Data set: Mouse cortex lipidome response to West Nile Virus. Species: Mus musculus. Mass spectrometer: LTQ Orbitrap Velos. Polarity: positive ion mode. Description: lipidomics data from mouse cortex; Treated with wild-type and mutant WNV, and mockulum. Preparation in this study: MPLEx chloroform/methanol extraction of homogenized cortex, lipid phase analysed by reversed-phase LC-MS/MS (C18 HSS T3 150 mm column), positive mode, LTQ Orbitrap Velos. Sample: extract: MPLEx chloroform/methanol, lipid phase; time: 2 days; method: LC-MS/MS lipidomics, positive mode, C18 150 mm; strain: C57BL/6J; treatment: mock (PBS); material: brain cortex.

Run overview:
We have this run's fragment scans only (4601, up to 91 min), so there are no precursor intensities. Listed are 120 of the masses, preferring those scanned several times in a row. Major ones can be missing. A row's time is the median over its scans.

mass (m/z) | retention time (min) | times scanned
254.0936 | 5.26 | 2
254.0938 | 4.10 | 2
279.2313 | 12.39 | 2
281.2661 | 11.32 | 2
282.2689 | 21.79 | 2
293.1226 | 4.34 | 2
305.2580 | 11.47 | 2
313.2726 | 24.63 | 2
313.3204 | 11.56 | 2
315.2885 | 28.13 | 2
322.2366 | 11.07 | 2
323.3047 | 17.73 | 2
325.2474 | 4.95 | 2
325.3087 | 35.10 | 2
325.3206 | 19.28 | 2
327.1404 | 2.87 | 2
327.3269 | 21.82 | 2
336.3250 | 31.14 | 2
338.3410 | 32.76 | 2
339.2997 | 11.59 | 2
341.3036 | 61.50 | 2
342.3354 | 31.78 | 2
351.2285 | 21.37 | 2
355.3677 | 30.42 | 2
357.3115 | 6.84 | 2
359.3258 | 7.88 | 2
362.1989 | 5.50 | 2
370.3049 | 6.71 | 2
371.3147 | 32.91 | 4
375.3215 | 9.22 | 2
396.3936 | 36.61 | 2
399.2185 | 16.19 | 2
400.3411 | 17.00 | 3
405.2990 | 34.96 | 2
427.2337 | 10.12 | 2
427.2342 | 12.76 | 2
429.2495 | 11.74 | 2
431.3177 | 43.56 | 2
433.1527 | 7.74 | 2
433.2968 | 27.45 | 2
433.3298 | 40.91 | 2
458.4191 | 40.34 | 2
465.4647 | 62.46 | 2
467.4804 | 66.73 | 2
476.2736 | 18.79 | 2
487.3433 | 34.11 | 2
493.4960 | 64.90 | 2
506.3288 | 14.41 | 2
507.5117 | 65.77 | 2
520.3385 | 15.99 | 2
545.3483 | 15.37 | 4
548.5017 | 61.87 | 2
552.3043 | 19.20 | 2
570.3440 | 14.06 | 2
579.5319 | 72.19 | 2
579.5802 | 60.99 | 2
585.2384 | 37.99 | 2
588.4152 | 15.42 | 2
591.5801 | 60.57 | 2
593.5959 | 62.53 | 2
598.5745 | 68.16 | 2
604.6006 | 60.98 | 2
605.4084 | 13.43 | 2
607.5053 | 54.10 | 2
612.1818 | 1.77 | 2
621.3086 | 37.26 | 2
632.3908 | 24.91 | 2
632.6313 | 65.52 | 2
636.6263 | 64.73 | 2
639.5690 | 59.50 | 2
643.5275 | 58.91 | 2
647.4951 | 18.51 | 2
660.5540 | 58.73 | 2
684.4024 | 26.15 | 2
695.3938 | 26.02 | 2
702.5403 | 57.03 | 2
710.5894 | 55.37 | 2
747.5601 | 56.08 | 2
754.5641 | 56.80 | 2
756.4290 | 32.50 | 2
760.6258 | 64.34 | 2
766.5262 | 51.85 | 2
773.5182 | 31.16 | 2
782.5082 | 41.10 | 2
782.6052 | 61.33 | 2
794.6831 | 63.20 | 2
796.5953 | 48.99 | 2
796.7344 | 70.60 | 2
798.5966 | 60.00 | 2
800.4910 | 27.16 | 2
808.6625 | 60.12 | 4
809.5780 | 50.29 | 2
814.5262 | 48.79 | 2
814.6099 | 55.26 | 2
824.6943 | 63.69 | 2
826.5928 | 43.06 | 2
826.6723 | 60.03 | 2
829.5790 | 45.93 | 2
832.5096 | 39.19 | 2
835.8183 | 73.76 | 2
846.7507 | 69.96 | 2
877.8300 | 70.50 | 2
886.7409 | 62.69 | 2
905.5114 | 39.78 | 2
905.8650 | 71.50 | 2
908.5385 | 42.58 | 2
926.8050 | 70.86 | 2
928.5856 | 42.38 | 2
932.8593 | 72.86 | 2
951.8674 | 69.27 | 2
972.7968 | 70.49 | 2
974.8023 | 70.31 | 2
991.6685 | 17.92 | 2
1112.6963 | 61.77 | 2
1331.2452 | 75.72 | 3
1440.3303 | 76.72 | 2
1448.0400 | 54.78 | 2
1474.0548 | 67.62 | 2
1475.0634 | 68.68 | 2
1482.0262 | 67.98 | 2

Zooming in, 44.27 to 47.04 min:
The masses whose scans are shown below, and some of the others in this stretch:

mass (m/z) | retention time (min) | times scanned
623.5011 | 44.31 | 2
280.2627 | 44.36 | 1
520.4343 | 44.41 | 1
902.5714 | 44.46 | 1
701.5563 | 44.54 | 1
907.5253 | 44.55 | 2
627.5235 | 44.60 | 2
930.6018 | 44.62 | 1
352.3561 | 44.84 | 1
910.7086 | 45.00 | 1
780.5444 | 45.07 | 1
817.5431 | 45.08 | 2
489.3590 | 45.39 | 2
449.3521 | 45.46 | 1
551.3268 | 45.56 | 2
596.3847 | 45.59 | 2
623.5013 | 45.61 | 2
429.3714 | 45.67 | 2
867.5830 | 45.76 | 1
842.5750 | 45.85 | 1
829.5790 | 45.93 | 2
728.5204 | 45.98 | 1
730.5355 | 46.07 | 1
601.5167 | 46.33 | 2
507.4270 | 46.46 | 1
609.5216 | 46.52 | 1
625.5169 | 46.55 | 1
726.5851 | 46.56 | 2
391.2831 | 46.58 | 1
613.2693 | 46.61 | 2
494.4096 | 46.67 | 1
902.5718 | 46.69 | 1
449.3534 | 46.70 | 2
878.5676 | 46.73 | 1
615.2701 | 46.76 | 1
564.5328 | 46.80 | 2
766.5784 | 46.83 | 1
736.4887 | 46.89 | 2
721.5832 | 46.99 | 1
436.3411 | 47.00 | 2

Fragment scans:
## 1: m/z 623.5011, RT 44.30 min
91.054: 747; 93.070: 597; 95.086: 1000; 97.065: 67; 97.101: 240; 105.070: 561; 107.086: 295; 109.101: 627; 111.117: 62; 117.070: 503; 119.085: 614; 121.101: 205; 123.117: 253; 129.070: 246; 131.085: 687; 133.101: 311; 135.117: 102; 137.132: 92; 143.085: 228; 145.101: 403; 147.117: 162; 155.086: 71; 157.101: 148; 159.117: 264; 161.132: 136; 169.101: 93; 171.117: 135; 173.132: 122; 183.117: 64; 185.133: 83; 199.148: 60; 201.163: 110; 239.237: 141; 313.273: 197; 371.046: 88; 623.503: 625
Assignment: Ion C41H67O4+, likely [M+H-H2O]+ of C41H68O5; structure open. Class: Glycerolipids.
Peaks: 91.054: C7H7+; 93.070: C7H9+; 95.086: C7H11+; 97.065: C6H9O+; 97.101: C7H13+; 105.070: C8H9+; 107.086: C8H11+; 109.101: C8H13+; 111.117: C8H15+; 117.070: C9H9+; 119.085: C9H11+; 121.101: C9H13+; 123.117: C9H15+; 129.070: C10H9+; 131.085: C10H11+; 133.101: C10H13+; 135.117: C10H15+; 137.132: C10H17+; 143.085: C11H11+; 145.101: C11H13+; 147.117: C11H15+; 155.086: C12H11+; 157.101: C12H13+; 159.117: C12H15+; 161.132: C12H17+; 169.101: C13H13+; 171.117: C13H15+; 173.132: C13H17+; 183.117: C14H15+; 185.133: C14H17+; 199.148: C15H19+; 201.163: C15H21+; 239.237: C16H31O+; 313.273: C19H37O3+; 623.503: precursor

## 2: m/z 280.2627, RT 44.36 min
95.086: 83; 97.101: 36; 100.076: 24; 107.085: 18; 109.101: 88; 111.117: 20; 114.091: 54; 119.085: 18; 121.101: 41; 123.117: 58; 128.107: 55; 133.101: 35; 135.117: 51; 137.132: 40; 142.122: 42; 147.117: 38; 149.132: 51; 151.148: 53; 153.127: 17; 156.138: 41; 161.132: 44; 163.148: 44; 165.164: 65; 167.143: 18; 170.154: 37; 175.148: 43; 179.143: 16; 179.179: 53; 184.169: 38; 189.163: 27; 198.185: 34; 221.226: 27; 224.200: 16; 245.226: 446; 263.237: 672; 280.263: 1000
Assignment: Ion formula C18H34NO+; adduct and structure open. Class: Fatty Acyls.
Peaks: 95.086: C7H11+; 97.101: C7H13+; 109.101: C8H13+; 114.091: C6H12NO+; 121.101: C9H13+; 123.117: C9H15+; 128.107: C7H14NO+; 133.101: C10H13+; 135.117: C10H15+; 137.132: C10H17+; 142.122: C8H16NO+; 147.117: C11H15+; 149.132: C11H17+; 151.148: C11H19+; 156.138: C9H18NO+; 163.148: C12H19+; 165.164: C12H21+; 170.154: C10H20NO+; 179.179: C13H23+; 184.169: C11H22NO+ loss of C7H12; 198.185: C12H24NO+ loss of C6H10; 221.226: C16H29+ loss of C2H5NO; 245.226: C18H29+ loss of H2O + NH3; 263.237: C18H31O+ loss of NH3; 280.263: precursor

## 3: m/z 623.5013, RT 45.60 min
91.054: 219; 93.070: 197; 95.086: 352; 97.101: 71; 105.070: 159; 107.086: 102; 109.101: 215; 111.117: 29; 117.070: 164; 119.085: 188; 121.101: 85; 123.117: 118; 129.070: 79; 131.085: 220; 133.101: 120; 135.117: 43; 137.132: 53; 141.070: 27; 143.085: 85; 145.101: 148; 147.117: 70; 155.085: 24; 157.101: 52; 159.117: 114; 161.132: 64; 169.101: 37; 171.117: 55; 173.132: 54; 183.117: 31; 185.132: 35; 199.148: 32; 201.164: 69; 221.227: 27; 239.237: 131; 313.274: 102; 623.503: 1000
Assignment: Ion C41H67O4+, likely [M+H-H2O]+ of C41H68O5; structure open. Class: Glycerolipids.
Peaks: 91.054: C7H7+; 93.070: C7H9+; 95.086: C7H11+; 97.101: C7H13+; 105.070: C8H9+; 107.086: C8H11+; 109.101: C8H13+; 111.117: C8H15+; 117.070: C9H9+; 119.085: C9H11+; 121.101: C9H13+; 123.117: C9H15+; 129.070: C10H9+; 131.085: C10H11+; 133.101: C10H13+; 135.117: C10H15+; 137.132: C10H17+; 141.070: C11H9+; 143.085: C11H11+; 145.101: C11H13+; 147.117: C11H15+; 155.085: C12H11+; 157.101: C12H13+; 159.117: C12H15+; 161.132: C12H17+; 169.101: C13H13+; 171.117: C13H15+; 173.132: C13H17+; 183.117: C14H15+; 185.132: C14H17+; 199.148: C15H19+; 201.164: C15H21+; 221.227: C16H29+; 239.237: C16H31O+; 313.274: C19H37O3+; 623.503: precursor

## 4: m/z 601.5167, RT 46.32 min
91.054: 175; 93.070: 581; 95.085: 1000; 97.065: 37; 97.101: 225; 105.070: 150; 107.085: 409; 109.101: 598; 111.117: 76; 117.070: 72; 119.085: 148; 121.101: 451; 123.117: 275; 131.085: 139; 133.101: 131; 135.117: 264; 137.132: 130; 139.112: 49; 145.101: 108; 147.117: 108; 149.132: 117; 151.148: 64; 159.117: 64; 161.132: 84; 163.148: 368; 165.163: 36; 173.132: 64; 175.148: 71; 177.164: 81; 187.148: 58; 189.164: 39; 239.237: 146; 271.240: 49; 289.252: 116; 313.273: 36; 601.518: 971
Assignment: Ion C39H69O4+, likely [M+H-H2O]+ of C39H70O5; structure open. Class: Glycerolipids.
Peaks: 91.054: C7H7+; 93.070: C7H9+; 95.085: C7H11+; 97.101: C7H13+; 105.070: C8H9+; 107.085: C8H11+; 109.101: C8H13+; 111.117: C8H15+; 117.070: C9H9+; 119.085: C9H11+; 121.101: C9H13+; 123.117: C9H15+; 131.085: C10H11+; 133.101: C10H13+; 135.117: C10H15+; 137.132: C10H17+; 139.112: C9H15O+; 145.101: C11H13+; 147.117: C11H15+; 149.132: C11H17+; 151.148: C11H19+; 159.117: C12H15+; 161.132: C12H17+; 163.148: C12H19+; 173.132: C13H17+; 175.148: C13H19+; 177.164: C13H21+; 187.148: C14H19+; 239.237: C16H31O+; 289.252: C20H33O+; 601.518: precursor

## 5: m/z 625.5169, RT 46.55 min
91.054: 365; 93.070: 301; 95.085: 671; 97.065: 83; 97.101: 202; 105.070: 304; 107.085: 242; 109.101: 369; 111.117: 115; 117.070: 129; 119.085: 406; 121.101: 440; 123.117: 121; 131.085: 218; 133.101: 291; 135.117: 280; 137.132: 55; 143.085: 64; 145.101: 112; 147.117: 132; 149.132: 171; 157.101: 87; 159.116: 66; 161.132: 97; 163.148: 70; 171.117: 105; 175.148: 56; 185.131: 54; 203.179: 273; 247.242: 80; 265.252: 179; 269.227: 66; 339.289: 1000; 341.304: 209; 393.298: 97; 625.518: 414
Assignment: Ion C41H69O4+, likely [M+H-H2O]+ of C41H70O5; structure open. Class: Glycerolipids.
Peaks: 91.054: C7H7+; 93.070: C7H9+; 95.085: C7H11+; 97.065: C6H9O+; 97.101: C7H13+; 105.070: C8H9+; 107.085: C8H11+; 109.101: C8H13+; 111.117: C8H15+; 117.070: C9H9+; 119.085: C9H11+; 121.101: C9H13+; 123.117: C9H15+; 131.085: C10H11+; 133.101: C10H13+; 135.117: C10H15+; 137.132: C10H17+; 143.085: C11H11+; 145.101: C11H13+; 147.117: C11H15+; 149.132: C11H17+; 157.101: C12H13+; 159.116: C12H15+; 161.132: C12H17+; 163.148: C12H19+; 171.117: C13H15+; 175.148: C13H19+; 203.179: C15H23+; 247.242: C18H31+; 265.252: C18H33O+; 269.227: C20H29+; 339.289: C21H39O3+; 341.304: C21H41O3+; 393.298: C24H41O4+; 625.518: precursor

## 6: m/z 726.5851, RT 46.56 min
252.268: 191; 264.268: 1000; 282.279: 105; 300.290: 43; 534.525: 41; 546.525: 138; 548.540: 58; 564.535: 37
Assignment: Fragments are those of a hexosylceramide. Mass fits HexCer 18:1;O2/18:1, C42H79NO8, as [M+H]+. Double-bond positions are not determined.
Peaks: 252.268: C17H34N+; 264.268: C18H34N+; 282.279: C18H36NO+; 300.290: C18H38NO2+; 534.525: C35H68NO2+; 546.525: C36H68NO2+; 548.540: C36H70NO2+

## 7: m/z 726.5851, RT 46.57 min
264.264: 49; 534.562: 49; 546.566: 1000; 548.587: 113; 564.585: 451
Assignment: Ion formula C42H80NO8+; adduct and structure open. This scan alone may not settle the call.

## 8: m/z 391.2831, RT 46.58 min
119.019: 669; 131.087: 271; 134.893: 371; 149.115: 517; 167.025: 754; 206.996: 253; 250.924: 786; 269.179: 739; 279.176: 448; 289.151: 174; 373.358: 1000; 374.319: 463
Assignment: Best ion formula, uncertain: C24H39O4+. This scan alone may not settle the call.

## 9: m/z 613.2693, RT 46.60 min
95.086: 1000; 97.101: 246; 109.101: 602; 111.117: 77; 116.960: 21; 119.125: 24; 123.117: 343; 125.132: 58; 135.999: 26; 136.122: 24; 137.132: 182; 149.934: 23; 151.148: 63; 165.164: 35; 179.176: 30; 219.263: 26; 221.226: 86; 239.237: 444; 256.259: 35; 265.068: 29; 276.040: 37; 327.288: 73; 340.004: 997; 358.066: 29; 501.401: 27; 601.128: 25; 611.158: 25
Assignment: Low-mass fragments fit 151.148 C11H19+, 137.132 C10H17+, 125.132 C9H17+, 123.117 C9H15+, 111.117 C8H15+, 109.101 C8H13+, 97.101 C7H13+, 95.086 C7H11+.

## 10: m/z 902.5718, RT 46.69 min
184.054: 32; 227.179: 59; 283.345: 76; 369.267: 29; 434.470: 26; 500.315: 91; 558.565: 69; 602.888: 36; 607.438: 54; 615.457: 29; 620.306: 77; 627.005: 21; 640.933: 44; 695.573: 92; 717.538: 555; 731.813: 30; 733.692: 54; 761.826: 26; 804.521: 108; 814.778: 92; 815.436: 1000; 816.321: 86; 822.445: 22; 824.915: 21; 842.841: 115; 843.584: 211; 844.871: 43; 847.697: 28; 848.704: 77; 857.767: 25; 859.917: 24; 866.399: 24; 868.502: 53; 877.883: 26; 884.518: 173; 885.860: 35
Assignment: Best ion formula, uncertain: C47H85NO13P+. This ion alone may not settle the call. Much of the strong signal is not assigned to this ion.

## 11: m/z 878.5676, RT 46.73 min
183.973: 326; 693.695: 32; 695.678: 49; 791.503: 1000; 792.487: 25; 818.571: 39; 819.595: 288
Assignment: Likely the lipid PC 44:12 (C52H80NO8P, [M+H]+). This scan alone may not settle the call.

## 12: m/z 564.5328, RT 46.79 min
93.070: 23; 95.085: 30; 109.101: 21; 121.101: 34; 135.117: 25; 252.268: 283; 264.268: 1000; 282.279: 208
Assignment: Fragments are those of a ceramide. Mass fits Cer 18:1;O2/18:1, C36H69NO3, as [M+H]+. Double-bond positions are not determined.
Peaks: 252.268: C17H34N+; 264.268: C18H34N+; 282.279: C18H36NO+

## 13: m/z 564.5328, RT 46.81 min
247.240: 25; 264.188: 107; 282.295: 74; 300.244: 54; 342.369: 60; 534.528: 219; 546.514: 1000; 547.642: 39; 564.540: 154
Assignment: Ion formula C36H70NO3+; adduct and structure open. This scan alone may not settle the call.

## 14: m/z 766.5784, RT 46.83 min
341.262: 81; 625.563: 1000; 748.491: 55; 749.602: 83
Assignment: A weak lead: HexCer 36:1;O3, C42H81NO9, [M+Na]+. This ion alone may not settle the call.

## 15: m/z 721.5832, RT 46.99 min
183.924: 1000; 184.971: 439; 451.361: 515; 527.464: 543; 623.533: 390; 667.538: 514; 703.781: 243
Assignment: Best ion formula, uncertain: C39H82N2O7P+. This scan alone may not settle the call.

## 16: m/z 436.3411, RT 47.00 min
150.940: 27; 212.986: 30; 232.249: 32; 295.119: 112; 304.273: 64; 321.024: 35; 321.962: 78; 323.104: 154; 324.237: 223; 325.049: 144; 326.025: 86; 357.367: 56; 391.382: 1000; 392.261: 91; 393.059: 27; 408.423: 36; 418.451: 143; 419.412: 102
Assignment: Best ion formula, uncertain: C26H46NO4+. This scan alone may not settle the call. Much of the strong signal is not assigned to this ion.

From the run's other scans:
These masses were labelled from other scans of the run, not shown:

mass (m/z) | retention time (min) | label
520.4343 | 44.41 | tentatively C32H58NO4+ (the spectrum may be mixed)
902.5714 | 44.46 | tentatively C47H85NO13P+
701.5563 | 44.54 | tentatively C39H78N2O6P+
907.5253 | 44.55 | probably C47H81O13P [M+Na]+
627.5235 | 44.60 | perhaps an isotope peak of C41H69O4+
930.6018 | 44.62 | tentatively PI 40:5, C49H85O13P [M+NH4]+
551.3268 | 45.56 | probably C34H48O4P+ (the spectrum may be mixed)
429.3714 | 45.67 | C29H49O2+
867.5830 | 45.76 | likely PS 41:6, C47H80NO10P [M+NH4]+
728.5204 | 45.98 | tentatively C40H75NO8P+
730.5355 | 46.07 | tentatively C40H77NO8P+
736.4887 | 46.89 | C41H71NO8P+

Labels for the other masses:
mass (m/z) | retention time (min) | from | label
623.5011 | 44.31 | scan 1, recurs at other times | probably C41H68O5 [M+H-H2O]+ (perhaps background, or a peak's tail)
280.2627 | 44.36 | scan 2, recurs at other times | C18H34NO+ (perhaps background, or a peak's tail)
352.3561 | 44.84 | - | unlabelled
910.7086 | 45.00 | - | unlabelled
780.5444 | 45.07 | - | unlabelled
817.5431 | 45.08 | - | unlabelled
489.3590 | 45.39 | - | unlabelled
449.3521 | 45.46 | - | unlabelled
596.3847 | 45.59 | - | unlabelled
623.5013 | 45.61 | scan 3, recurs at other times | probably C41H68O5 [M+H-H2O]+ (perhaps background, or a peak's tail)
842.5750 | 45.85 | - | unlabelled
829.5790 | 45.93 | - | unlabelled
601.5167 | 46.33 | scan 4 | probably C39H70O5 [M+H-H2O]+
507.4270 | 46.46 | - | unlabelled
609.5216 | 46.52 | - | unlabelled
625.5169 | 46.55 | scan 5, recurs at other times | probably C41H70O5 [M+H-H2O]+ (perhaps background, or a peak's tail)
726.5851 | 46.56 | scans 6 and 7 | HexCer 18:1;O2/18:1, C42H79NO8 [M+H]+
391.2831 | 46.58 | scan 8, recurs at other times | tentatively C24H39O4+ (perhaps background, or a peak's tail)
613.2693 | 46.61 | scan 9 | unlabelled
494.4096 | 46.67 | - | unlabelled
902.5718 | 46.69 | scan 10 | tentatively C47H85NO13P+ (the spectrum may be mixed)
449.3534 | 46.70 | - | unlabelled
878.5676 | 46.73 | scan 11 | likely PC 44:12, C52H80NO8P [M+H]+
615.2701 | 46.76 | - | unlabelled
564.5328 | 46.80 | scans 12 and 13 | Cer 18:1;O2/18:1, C36H69NO3 [M+H]+
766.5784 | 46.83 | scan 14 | tentatively HexCer 36:1;O3, C42H81NO9 [M+Na]+
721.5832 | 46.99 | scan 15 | tentatively C39H82N2O7P+
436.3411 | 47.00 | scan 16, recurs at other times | tentatively C26H46NO4+ (the spectrum may be mixed) (perhaps background, or a peak's tail)